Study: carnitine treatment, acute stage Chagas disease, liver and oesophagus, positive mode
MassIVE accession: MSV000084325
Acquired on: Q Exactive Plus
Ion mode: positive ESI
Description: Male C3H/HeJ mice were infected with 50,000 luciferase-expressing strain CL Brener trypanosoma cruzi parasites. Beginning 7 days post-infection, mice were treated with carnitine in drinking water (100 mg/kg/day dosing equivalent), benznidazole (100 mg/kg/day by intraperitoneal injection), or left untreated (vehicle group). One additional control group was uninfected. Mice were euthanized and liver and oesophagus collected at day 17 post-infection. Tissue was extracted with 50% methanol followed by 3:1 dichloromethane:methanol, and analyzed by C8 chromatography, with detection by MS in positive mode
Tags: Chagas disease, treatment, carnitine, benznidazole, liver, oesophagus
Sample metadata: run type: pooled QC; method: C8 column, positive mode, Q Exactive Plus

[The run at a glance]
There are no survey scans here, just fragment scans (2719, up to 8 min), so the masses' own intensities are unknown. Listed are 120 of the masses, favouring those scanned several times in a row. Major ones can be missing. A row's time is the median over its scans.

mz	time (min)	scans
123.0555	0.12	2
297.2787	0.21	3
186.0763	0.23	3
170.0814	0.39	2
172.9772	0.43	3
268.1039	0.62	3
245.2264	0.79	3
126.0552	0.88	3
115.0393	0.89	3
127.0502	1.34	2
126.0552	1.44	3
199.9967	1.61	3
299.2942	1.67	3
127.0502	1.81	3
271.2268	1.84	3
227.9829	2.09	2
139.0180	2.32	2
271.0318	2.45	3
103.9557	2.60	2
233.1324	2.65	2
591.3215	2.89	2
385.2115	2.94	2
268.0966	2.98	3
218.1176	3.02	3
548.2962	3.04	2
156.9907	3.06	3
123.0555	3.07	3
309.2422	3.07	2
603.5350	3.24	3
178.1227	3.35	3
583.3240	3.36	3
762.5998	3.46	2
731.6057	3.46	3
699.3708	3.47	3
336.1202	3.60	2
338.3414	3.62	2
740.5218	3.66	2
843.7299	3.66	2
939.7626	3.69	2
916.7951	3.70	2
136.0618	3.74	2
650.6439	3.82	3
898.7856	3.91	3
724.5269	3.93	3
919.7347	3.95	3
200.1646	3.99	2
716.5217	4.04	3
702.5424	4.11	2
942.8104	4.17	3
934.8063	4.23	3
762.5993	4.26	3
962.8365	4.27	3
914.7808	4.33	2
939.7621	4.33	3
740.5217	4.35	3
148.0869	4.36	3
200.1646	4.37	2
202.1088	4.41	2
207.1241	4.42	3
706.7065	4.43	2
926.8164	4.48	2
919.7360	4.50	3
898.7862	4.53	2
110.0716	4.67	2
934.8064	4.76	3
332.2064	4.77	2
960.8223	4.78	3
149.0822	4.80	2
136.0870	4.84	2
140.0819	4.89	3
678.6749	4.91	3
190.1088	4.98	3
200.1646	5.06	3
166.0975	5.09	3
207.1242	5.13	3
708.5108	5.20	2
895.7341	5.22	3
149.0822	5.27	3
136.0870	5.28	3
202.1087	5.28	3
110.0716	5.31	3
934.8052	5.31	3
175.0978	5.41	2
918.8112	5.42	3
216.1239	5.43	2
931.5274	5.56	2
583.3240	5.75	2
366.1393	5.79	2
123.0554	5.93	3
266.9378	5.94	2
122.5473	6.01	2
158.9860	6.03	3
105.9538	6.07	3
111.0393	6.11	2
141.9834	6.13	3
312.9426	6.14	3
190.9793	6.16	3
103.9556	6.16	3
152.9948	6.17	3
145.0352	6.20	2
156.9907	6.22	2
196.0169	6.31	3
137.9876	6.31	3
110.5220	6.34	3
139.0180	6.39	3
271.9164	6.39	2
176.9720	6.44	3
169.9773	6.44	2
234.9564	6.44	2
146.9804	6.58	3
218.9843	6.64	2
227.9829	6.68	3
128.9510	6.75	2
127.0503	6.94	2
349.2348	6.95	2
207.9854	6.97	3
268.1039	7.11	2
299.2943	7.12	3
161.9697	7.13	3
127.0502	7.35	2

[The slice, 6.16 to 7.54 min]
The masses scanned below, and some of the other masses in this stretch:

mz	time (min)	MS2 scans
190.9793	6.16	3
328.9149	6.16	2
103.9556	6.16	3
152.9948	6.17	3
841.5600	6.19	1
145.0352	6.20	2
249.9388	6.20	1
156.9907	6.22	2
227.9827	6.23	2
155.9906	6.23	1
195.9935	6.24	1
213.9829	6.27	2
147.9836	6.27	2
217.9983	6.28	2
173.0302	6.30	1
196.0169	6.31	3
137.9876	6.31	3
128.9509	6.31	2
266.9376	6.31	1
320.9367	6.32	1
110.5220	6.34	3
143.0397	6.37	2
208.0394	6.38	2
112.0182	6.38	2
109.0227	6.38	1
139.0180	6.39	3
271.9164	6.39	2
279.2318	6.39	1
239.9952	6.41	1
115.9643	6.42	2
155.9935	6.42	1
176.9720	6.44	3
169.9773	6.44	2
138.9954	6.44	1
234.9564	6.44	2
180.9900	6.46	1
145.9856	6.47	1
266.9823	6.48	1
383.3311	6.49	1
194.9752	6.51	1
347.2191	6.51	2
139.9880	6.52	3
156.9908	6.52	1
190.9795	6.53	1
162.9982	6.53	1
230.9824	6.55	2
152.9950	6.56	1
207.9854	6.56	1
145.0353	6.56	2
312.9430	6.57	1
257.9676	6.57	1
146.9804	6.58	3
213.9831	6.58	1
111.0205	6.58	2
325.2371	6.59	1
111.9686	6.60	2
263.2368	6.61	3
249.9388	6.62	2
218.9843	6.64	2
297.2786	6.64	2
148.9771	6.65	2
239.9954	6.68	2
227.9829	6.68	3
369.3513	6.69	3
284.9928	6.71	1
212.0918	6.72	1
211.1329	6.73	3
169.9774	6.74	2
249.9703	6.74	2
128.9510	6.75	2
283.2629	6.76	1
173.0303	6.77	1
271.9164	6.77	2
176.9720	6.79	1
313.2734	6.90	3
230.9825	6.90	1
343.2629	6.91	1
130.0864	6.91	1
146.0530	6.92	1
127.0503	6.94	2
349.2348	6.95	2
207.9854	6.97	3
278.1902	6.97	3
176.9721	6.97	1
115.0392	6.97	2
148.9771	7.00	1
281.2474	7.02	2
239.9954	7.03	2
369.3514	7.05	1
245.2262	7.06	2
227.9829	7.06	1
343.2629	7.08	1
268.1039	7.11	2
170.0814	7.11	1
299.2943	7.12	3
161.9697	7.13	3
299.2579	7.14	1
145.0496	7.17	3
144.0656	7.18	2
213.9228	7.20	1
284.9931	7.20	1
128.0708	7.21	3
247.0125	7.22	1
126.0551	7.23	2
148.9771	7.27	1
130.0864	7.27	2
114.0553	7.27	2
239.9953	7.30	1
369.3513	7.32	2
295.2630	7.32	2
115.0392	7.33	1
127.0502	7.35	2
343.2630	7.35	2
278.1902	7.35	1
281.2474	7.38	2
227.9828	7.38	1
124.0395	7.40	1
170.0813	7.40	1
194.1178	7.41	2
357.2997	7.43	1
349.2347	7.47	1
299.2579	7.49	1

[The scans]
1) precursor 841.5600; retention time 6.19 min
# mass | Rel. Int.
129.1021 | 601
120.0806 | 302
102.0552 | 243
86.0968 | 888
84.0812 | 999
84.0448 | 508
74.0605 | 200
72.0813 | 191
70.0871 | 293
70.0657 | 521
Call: By mass alone: 129.1021 C6H13N2O+, 86.0968 C5H12N+, 84.0812 C5H10N+, 84.0448 C4H6NO+, 70.0657 C4H8N+. Often a marker: 86.0968 (leucine or isoleucine immonium), 84.0812 (lysine or pipecolate immonium), 84.0448 (glutamate or glutamine fragment); isomers are possible.

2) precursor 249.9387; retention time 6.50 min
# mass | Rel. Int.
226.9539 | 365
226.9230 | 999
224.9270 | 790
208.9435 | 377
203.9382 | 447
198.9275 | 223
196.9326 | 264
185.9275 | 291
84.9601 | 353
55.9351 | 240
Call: Likely inorganic or metal-containing ion. Confidence 0.80.

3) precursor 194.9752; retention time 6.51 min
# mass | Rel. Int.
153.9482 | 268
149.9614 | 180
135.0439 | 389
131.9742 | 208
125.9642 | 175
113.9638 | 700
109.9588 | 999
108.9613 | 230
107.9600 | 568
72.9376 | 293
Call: Likely inorganic or metal-containing ion. Confidence 0.80.

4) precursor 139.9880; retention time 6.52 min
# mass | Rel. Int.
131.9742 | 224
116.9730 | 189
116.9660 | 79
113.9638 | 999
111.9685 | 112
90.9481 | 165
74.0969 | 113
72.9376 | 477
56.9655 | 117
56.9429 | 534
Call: Likely inorganic or metal-containing ion. Confidence 0.80.

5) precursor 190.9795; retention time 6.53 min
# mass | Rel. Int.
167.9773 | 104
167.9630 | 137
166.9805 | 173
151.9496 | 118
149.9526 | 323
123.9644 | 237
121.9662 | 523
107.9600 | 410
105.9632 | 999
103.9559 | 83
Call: Likely inorganic or metal-containing ion. Confidence 0.80.

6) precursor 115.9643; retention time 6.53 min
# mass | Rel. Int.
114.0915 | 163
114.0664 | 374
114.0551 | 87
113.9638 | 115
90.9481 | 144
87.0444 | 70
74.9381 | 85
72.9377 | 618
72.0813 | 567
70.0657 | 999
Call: Unknown.

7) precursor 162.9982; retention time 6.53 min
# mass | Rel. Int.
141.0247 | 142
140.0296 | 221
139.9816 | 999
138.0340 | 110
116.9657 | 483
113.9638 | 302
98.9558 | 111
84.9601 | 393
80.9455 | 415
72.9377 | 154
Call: Likely inorganic or metal-containing ion. Confidence 0.80.

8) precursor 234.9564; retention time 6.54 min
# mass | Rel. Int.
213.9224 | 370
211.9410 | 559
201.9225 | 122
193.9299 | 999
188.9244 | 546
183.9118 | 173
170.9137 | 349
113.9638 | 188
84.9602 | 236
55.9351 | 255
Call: Likely inorganic or metal-containing ion. Confidence 0.80.

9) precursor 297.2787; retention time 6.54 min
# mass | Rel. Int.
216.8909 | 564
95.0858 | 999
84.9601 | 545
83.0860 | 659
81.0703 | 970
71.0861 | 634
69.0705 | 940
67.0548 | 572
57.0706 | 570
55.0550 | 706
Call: Assigned product ions: 95.0858 C7H11+, 83.0860 C6H11+, 81.0703 C6H9+, 71.0861 C5H11+, 69.0705 C5H9+, 55.0550 C4H7+. A weak lead: FA 18:1 methyl ester, C19H36O2, [M+H]+. Confidence 0.61.

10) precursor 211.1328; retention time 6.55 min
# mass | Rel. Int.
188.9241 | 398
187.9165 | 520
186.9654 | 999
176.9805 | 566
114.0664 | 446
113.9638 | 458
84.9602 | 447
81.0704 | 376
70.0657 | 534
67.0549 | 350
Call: By mass alone: 81.0704 C6H9+.

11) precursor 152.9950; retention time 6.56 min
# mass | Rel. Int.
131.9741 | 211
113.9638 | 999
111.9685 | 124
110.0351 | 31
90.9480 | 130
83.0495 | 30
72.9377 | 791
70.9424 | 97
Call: Likely inorganic or metal-containing ion. Confidence 0.80.

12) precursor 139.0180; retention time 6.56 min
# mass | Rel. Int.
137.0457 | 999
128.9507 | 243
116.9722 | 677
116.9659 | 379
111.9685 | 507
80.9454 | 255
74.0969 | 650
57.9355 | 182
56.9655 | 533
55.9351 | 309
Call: Likely inorganic or metal-containing ion. This scan alone may not settle the call. Confidence 0.78.

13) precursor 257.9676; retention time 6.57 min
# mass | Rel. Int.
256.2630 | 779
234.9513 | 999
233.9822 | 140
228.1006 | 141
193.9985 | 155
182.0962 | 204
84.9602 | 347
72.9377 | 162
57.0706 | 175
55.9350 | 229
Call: No confident match or formula.

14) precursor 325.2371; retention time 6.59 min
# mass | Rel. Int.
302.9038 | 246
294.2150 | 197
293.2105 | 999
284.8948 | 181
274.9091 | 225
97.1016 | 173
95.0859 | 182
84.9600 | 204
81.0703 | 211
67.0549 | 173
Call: Mass differences fit CH4O to 293.2105. Likely formula C19H32O4 ([M+H]+, ion C19H33O4+).

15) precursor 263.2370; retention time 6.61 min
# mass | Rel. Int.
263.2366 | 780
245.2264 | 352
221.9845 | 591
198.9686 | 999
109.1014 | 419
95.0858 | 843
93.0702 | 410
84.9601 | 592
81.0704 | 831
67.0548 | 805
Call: Mass differences fit H2O to 245.2264. The ion is C18H31O+. Confidence 1.00.

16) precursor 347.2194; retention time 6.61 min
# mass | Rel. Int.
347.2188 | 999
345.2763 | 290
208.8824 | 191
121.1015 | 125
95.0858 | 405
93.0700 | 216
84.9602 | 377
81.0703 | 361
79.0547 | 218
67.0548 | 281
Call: Ion formula probably C19H32NaO4+. Confidence 0.72.

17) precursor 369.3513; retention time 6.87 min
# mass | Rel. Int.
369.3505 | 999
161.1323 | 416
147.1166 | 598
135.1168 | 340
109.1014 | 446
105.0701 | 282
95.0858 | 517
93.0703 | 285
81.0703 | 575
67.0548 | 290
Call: The ion is C27H45+. Confidence 1.00.
Possible structures (probability):
18% Cholestan-3-One, CC(C)CCCC(C)C1CCC2C3CCC4CC(=O)CCC4(C)C3CCC12C as [M+H-H2O]+
7% 5-beta-cholestan-3-beta,6-beta-diol, CC(C)CCCC(C)C1CCC2C3CC(O)C4CC(O)CCC4(C)C3CCC12C as [M+H-2H2O]+
6% 5beta-cholestane-3alpha,7alpha-diol, CC(C)CCCC(C)C1CCC2C3C(O)CC4CC(O)CCC4(C)C3CCC12C as [M+H-2H2O]+
6% 5alpha-Hydroxycholesterol, CC(C)CCCC(C)C1CCC2C3CCC4(O)CC(O)CCC4(C)C3CCC12C as [M+H-2H2O]+
5% CC(C)CCCC(C)C1CCC2C3CCC4CC(O)CC(O)C4(C)C3CCC12C as [M+H-2H2O]+
58% none of these

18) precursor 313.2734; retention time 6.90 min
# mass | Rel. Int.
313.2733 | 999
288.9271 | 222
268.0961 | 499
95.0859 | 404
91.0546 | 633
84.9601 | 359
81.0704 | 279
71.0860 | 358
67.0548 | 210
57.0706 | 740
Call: The ion is C19H37O3+. Confidence 1.00.

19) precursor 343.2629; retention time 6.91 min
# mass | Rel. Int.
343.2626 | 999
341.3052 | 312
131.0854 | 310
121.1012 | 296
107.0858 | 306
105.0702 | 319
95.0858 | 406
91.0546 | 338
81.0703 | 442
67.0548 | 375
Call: Assigned ions: 95.0858 C7H11+, 91.0546 C7H7+, 81.0703 C6H9+, 67.0548 C5H7+. The ion is C23H35O2+. Confidence 1.00.

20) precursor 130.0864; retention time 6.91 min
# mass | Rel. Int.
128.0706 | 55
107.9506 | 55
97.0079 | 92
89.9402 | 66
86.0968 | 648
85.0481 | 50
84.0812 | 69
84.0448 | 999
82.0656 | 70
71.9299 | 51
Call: Fragments: 86.0968 C5H12N+, 84.0812 C5H10N+, 84.0448 C4H6NO+, 82.0656 C5H8N+. The ion is C6H12NO2+. Confidence 0.99.

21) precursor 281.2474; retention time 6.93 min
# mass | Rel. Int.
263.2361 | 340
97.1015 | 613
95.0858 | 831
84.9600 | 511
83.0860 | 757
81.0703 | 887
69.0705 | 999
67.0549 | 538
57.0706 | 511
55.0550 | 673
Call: Peaks explained: 95.0858 C7H11+, 83.0860 C6H11+, 81.0703 C6H9+, 69.0705 C5H9+. The ion is C18H33O2+. Confidence 1.00.

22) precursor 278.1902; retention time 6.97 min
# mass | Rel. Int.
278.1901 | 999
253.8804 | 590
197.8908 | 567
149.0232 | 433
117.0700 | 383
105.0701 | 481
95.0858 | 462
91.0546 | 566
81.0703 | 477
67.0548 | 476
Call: The ion is C20H24N+. Confidence 1.00.

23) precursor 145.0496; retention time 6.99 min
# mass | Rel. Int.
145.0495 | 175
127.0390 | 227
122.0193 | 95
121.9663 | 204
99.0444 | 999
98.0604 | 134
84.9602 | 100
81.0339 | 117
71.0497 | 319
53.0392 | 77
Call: The ion is C6H9O4+. Confidence 1.00.

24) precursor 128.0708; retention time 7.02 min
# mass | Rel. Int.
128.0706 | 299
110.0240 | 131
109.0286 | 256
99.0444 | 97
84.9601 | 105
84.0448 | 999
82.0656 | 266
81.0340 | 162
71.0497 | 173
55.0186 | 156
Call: The ion is C6H10NO2+. Confidence 1.00.

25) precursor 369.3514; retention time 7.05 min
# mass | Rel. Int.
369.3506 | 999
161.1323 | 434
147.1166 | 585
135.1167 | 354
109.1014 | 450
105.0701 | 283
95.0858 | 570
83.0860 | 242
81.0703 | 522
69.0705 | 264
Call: The ion is C27H45+. Confidence 1.00.
Possible structures (probability):
18% Cholestan-3-One, CC(C)CCCC(C)C1CCC2C3CCC4CC(=O)CCC4(C)C3CCC12C as [M+H-H2O]+
7% 5-beta-cholestan-3-beta,6-beta-diol, CC(C)CCCC(C)C1CCC2C3CC(O)C4CC(O)CCC4(C)C3CCC12C as [M+H-2H2O]+
6% 5beta-cholestane-3alpha,7alpha-diol, CC(C)CCCC(C)C1CCC2C3C(O)CC4CC(O)CCC4(C)C3CCC12C as [M+H-2H2O]+
6% 5alpha-Hydroxycholesterol, CC(C)CCCC(C)C1CCC2C3CCC4(O)CC(O)CCC4(C)C3CCC12C as [M+H-2H2O]+
5% CC(C)CCCC(C)C1CCC2C3CCC4CC(O)CC(O)C4(C)C3CCC12C as [M+H-2H2O]+
58% none of these

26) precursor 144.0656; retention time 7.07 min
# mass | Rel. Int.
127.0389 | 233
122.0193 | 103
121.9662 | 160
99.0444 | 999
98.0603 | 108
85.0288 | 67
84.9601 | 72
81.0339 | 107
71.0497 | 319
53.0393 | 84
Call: The ion is C6H10NO3+. Confidence 1.00.
Possible structures for C6H6O3 [M+NH4]+ (probability):
8% 3-hydroxy-5-methylfuran-2-carbaldehyde, Cc1cc(O)c(C=O)o1
7% 2-methyl-5-methylenefuran-3,4-dione, C=C1OC(C)C(=O)C1=O
85% none of these

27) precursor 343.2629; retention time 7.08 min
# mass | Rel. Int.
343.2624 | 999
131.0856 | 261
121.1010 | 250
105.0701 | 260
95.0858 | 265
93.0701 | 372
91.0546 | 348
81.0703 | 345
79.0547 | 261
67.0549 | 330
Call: The ion is C23H35O2+. Confidence 1.00.

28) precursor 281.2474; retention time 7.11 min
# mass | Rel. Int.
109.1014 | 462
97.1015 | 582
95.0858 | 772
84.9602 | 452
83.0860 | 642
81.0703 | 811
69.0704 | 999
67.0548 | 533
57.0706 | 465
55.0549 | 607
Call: The ion is C18H33O2+. Confidence 1.00. Class: Fatty Acyls.

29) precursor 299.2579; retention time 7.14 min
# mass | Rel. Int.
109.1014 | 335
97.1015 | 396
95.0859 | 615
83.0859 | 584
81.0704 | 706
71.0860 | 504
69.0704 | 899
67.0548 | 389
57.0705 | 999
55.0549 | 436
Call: The ion is C18H35O3+. Confidence 0.99.

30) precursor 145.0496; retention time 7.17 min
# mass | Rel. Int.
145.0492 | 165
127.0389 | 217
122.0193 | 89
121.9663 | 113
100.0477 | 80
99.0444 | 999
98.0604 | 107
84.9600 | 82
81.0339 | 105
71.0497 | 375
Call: The ion is C6H9O4+. Confidence 1.00.

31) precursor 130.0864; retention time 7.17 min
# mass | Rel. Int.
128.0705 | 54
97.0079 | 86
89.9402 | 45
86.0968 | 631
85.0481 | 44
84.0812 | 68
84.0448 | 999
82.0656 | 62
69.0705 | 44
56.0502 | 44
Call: Assigned ions: 86.0968 C5H12N+, 84.0812 C5H10N+, 84.0448 C4H6NO+, 82.0656 C5H8N+. The ion is C6H12NO2+. Confidence 0.99.

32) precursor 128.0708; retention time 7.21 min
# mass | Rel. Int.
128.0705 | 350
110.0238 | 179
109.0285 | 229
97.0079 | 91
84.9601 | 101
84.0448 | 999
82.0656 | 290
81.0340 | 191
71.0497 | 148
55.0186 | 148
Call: Peaks explained: 84.0448 C4H6NO+, 82.0656 C5H8N+, 81.0340 C5H5O+, 71.0497 C4H7O+. The ion is C6H10NO2+. Confidence 1.00.

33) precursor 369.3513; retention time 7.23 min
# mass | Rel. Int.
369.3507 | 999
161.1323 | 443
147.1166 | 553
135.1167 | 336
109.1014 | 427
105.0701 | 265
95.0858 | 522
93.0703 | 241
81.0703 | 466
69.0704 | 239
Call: Assigned product ions: 147.1166 C11H15+, 95.0858 C7H11+, 81.0703 C6H9+. The ion is C27H45+. Confidence 1.00.
Possible structures (probability):
18% Cholestan-3-One, CC(C)CCCC(C)C1CCC2C3CCC4CC(=O)CCC4(C)C3CCC12C as [M+H-H2O]+
7% 5-beta-cholestan-3-beta,6-beta-diol, CC(C)CCCC(C)C1CCC2C3CC(O)C4CC(O)CCC4(C)C3CCC12C as [M+H-2H2O]+
6% 5beta-cholestane-3alpha,7alpha-diol, CC(C)CCCC(C)C1CCC2C3C(O)CC4CC(O)CCC4(C)C3CCC12C as [M+H-2H2O]+
6% 5alpha-Hydroxycholesterol, CC(C)CCCC(C)C1CCC2C3CCC4(O)CC(O)CCC4(C)C3CCC12C as [M+H-2H2O]+
5% CC(C)CCCC(C)C1CCC2C3CCC4CC(O)CC(O)C4(C)C3CCC12C as [M+H-2H2O]+
58% none of these

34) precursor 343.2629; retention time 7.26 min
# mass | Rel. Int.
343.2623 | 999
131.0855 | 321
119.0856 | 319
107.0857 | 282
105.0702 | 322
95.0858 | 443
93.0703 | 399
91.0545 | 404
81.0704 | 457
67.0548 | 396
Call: The ion is C23H35O2+. Confidence 1.00. Class: Fatty Acyls.

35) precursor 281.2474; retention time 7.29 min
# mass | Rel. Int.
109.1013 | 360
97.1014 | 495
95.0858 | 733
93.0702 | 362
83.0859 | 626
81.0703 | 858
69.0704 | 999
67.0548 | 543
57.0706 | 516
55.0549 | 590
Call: Fragment formulas: 81.0703 C6H9+, 69.0704 C5H9+. The ion is C18H33O2+. Confidence 1.00.

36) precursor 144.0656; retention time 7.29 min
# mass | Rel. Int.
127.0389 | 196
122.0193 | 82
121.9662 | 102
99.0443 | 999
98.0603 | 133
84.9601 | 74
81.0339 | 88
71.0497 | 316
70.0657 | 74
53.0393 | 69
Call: The ion is C6H10NO3+. Confidence 1.00.
Possible structures for C6H6O3 [M+NH4]+ (probability):
8% 3-hydroxy-5-methylfuran-2-carbaldehyde, Cc1cc(O)c(C=O)o1
7% 2-methyl-5-methylenefuran-3,4-dione, C=C1OC(C)C(=O)C1=O
85% none of these

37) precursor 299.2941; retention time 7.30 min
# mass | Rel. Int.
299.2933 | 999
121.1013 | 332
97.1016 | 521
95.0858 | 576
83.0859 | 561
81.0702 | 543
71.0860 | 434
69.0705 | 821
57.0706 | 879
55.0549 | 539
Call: Likely formula C19H38O2 ([M+H]+, ion C19H39O2+). Confidence 0.98.

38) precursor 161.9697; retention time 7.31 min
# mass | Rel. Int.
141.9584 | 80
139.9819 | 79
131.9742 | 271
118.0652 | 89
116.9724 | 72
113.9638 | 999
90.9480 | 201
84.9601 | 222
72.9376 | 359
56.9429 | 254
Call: Likely inorganic or metal-containing ion. Confidence 0.80.

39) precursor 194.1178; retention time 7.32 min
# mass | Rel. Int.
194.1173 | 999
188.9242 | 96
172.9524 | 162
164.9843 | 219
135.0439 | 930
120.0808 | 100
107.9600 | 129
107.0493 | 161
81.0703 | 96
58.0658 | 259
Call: The ion is C11H16NO2+. Confidence 0.96.

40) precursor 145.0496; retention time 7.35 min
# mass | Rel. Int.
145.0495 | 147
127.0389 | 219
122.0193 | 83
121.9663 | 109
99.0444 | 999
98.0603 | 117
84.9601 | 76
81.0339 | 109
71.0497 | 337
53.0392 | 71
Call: The ion is C6H9O4+. Confidence 1.00.

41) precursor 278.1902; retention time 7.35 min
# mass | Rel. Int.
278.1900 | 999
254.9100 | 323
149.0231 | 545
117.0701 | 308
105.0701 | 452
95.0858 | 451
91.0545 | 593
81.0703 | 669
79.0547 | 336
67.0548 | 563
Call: Fragment formulas: 105.0701 C8H9+, 91.0545 C7H7+, 81.0703 C6H9+, 67.0548 C5H7+. The ion is C20H24N+. Confidence 1.00.

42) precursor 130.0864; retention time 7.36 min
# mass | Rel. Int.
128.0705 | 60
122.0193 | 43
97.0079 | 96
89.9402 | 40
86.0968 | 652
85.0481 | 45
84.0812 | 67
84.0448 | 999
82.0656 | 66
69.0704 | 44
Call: The ion is C6H12NO2+. Confidence 0.99.

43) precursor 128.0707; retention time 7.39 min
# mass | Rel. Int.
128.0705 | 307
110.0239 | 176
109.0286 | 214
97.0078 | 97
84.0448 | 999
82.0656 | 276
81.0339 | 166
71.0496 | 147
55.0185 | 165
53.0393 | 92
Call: The ion is C6H10NO2+. Confidence 1.00.

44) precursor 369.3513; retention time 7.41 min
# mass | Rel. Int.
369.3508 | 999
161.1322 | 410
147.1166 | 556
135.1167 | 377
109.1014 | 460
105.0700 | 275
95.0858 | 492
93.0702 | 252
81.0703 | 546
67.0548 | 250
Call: The ion is C27H45+. Confidence 1.00.
Possible structures (probability):
18% Cholestan-3-One, CC(C)CCCC(C)C1CCC2C3CCC4CC(=O)CCC4(C)C3CCC12C as [M+H-H2O]+
7% 5-beta-cholestan-3-beta,6-beta-diol, CC(C)CCCC(C)C1CCC2C3CC(O)C4CC(O)CCC4(C)C3CCC12C as [M+H-2H2O]+
6% 5beta-cholestane-3alpha,7alpha-diol, CC(C)CCCC(C)C1CCC2C3C(O)CC4CC(O)CCC4(C)C3CCC12C as [M+H-2H2O]+
6% 5alpha-Hydroxycholesterol, CC(C)CCCC(C)C1CCC2C3CCC4(O)CC(O)CCC4(C)C3CCC12C as [M+H-2H2O]+
5% CC(C)CCCC(C)C1CCC2C3CCC4CC(O)CC(O)C4(C)C3CCC12C as [M+H-2H2O]+
58% none of these

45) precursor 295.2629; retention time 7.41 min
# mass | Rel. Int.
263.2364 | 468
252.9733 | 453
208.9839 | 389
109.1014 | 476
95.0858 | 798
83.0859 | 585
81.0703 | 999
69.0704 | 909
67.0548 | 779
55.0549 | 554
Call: The ion is C19H35O2+. Confidence 1.00.

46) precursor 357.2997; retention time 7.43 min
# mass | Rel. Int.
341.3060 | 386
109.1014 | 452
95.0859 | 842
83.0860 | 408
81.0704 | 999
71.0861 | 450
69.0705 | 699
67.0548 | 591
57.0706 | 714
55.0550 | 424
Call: Lipid MG 18:1 (C21H40O4, [M+H]+); chains and positions are not fixed. Confidence 0.95.

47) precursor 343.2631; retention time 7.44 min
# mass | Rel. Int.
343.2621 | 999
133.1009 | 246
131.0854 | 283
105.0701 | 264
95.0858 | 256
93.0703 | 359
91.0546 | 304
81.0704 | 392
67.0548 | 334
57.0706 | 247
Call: The ion is C23H35O2+. Confidence 1.00.

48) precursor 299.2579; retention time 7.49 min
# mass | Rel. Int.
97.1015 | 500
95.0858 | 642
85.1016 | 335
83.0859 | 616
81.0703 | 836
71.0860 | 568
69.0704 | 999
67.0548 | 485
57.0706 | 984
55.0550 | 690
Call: The ion is C18H35O3+. Confidence 0.99.

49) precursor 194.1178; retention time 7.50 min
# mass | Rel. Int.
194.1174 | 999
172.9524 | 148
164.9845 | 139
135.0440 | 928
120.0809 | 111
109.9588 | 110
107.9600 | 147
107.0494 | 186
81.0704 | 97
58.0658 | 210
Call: The ion is C11H16NO2+. Confidence 0.94.

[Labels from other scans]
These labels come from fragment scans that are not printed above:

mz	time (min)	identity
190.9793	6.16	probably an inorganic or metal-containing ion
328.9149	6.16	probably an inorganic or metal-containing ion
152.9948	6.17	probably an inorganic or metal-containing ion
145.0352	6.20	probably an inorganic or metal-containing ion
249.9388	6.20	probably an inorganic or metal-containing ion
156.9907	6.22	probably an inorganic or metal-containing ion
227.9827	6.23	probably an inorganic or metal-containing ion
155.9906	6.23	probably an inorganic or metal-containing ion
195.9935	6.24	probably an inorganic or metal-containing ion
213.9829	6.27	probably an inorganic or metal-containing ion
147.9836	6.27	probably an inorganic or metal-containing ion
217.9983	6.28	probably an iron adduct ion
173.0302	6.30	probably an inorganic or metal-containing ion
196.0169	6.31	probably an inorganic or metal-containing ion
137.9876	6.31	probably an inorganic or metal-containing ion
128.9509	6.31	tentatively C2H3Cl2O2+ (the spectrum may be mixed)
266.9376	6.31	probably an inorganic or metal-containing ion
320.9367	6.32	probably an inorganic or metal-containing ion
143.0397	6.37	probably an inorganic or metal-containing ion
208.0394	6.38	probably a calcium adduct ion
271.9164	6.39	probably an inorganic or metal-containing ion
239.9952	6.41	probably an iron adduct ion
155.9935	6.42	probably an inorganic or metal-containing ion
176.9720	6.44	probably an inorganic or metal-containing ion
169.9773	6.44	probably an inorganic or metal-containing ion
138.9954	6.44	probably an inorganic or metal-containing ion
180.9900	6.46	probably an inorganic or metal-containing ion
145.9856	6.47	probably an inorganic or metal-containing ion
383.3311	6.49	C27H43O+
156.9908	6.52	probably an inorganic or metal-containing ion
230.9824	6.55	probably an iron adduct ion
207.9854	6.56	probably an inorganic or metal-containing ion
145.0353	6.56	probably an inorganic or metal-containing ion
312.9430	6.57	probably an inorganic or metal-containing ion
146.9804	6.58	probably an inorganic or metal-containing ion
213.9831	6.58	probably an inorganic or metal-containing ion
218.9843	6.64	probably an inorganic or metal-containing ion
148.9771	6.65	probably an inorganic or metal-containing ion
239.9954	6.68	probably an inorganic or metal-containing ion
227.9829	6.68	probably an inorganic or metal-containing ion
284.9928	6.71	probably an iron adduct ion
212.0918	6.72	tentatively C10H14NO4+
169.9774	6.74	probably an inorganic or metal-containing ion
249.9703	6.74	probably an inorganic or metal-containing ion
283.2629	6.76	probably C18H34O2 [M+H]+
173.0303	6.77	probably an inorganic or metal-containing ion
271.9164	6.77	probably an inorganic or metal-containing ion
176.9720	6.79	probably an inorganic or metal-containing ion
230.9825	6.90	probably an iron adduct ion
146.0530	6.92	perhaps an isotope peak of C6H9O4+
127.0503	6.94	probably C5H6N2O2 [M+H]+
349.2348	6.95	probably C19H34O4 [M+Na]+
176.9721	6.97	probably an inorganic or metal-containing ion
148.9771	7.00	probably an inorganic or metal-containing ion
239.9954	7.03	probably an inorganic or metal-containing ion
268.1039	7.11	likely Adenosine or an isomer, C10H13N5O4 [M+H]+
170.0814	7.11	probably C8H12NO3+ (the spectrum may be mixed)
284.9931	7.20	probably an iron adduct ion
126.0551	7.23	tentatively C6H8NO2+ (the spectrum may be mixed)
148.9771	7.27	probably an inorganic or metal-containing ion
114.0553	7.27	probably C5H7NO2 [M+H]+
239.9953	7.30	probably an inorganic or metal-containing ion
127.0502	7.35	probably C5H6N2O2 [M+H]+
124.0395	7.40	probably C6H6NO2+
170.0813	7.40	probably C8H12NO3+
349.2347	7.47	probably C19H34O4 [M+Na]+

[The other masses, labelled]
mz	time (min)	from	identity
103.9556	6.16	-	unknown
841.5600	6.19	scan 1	unknown
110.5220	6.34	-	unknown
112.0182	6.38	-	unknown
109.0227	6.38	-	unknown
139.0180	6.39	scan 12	probably an inorganic or metal-containing ion
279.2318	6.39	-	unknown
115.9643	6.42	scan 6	unknown
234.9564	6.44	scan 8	probably an inorganic or metal-containing ion
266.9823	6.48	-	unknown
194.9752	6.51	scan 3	probably an inorganic or metal-containing ion
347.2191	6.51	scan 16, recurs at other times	tentatively C19H32NaO4+ (perhaps background, or a peak's tail)
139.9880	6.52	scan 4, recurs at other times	probably an inorganic or metal-containing ion (perhaps background, or a peak's tail)
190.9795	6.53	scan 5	probably an inorganic or metal-containing ion
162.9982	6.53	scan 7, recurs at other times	probably an inorganic or metal-containing ion (perhaps background, or a peak's tail)
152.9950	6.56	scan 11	probably an inorganic or metal-containing ion
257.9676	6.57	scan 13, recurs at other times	unknown (perhaps background, or a peak's tail)
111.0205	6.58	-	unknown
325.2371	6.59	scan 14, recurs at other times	probably C19H32O4 [M+H]+ (perhaps background, or a peak's tail)
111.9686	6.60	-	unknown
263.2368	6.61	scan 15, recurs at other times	C18H31O+ (perhaps background, or a peak's tail)
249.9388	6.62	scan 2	probably an inorganic or metal-containing ion
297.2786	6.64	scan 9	tentatively FA 18:1 methyl ester, C19H36O2 [M+H]+
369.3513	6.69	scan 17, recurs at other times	C27H45+ (perhaps background, or a peak's tail)
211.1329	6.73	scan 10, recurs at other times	unknown (perhaps background, or a peak's tail)
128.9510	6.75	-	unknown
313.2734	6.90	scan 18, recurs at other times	C19H37O3+ (perhaps background, or a peak's tail)
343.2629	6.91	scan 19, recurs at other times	C23H35O2+ (perhaps background, or a peak's tail)
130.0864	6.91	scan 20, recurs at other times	C6H12NO2+ (perhaps background, or a peak's tail)
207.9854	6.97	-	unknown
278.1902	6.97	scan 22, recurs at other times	C20H24N+ (perhaps background, or a peak's tail)
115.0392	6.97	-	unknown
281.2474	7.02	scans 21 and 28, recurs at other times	C18H33O2+ (perhaps background, or a peak's tail)
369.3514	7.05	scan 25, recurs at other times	C27H45+ (perhaps background, or a peak's tail)
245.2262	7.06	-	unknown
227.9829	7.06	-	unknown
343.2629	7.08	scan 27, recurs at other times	C23H35O2+ (perhaps background, or a peak's tail)
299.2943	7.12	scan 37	probably C19H38O2 [M+H]+
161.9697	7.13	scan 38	probably an inorganic or metal-containing ion
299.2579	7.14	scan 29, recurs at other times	C18H35O3+ (perhaps background, or a peak's tail)
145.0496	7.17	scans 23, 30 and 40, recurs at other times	C6H9O4+ (perhaps background, or a peak's tail)
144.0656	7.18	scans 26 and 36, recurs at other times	C6H10NO3+ (perhaps background, or a peak's tail)
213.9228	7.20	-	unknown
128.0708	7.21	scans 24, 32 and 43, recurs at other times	C6H10NO2+ (perhaps background, or a peak's tail)
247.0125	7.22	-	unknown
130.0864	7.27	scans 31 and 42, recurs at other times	C6H12NO2+ (perhaps background, or a peak's tail)
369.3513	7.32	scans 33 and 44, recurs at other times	C27H45+ (perhaps background, or a peak's tail)
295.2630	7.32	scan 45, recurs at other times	C19H35O2+ (perhaps background, or a peak's tail)
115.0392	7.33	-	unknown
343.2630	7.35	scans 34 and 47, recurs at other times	C23H35O2+ (perhaps background, or a peak's tail)
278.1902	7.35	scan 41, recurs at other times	C20H24N+ (perhaps background, or a peak's tail)
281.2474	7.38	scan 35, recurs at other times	C18H33O2+ (perhaps background, or a peak's tail)
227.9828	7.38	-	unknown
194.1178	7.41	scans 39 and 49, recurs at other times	C11H16NO2+ (perhaps background, or a peak's tail)
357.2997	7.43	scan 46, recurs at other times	MG 18:1, C21H40O4 [M+H]+ (perhaps background, or a peak's tail)
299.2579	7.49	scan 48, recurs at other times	C18H35O3+ (perhaps background, or a peak's tail)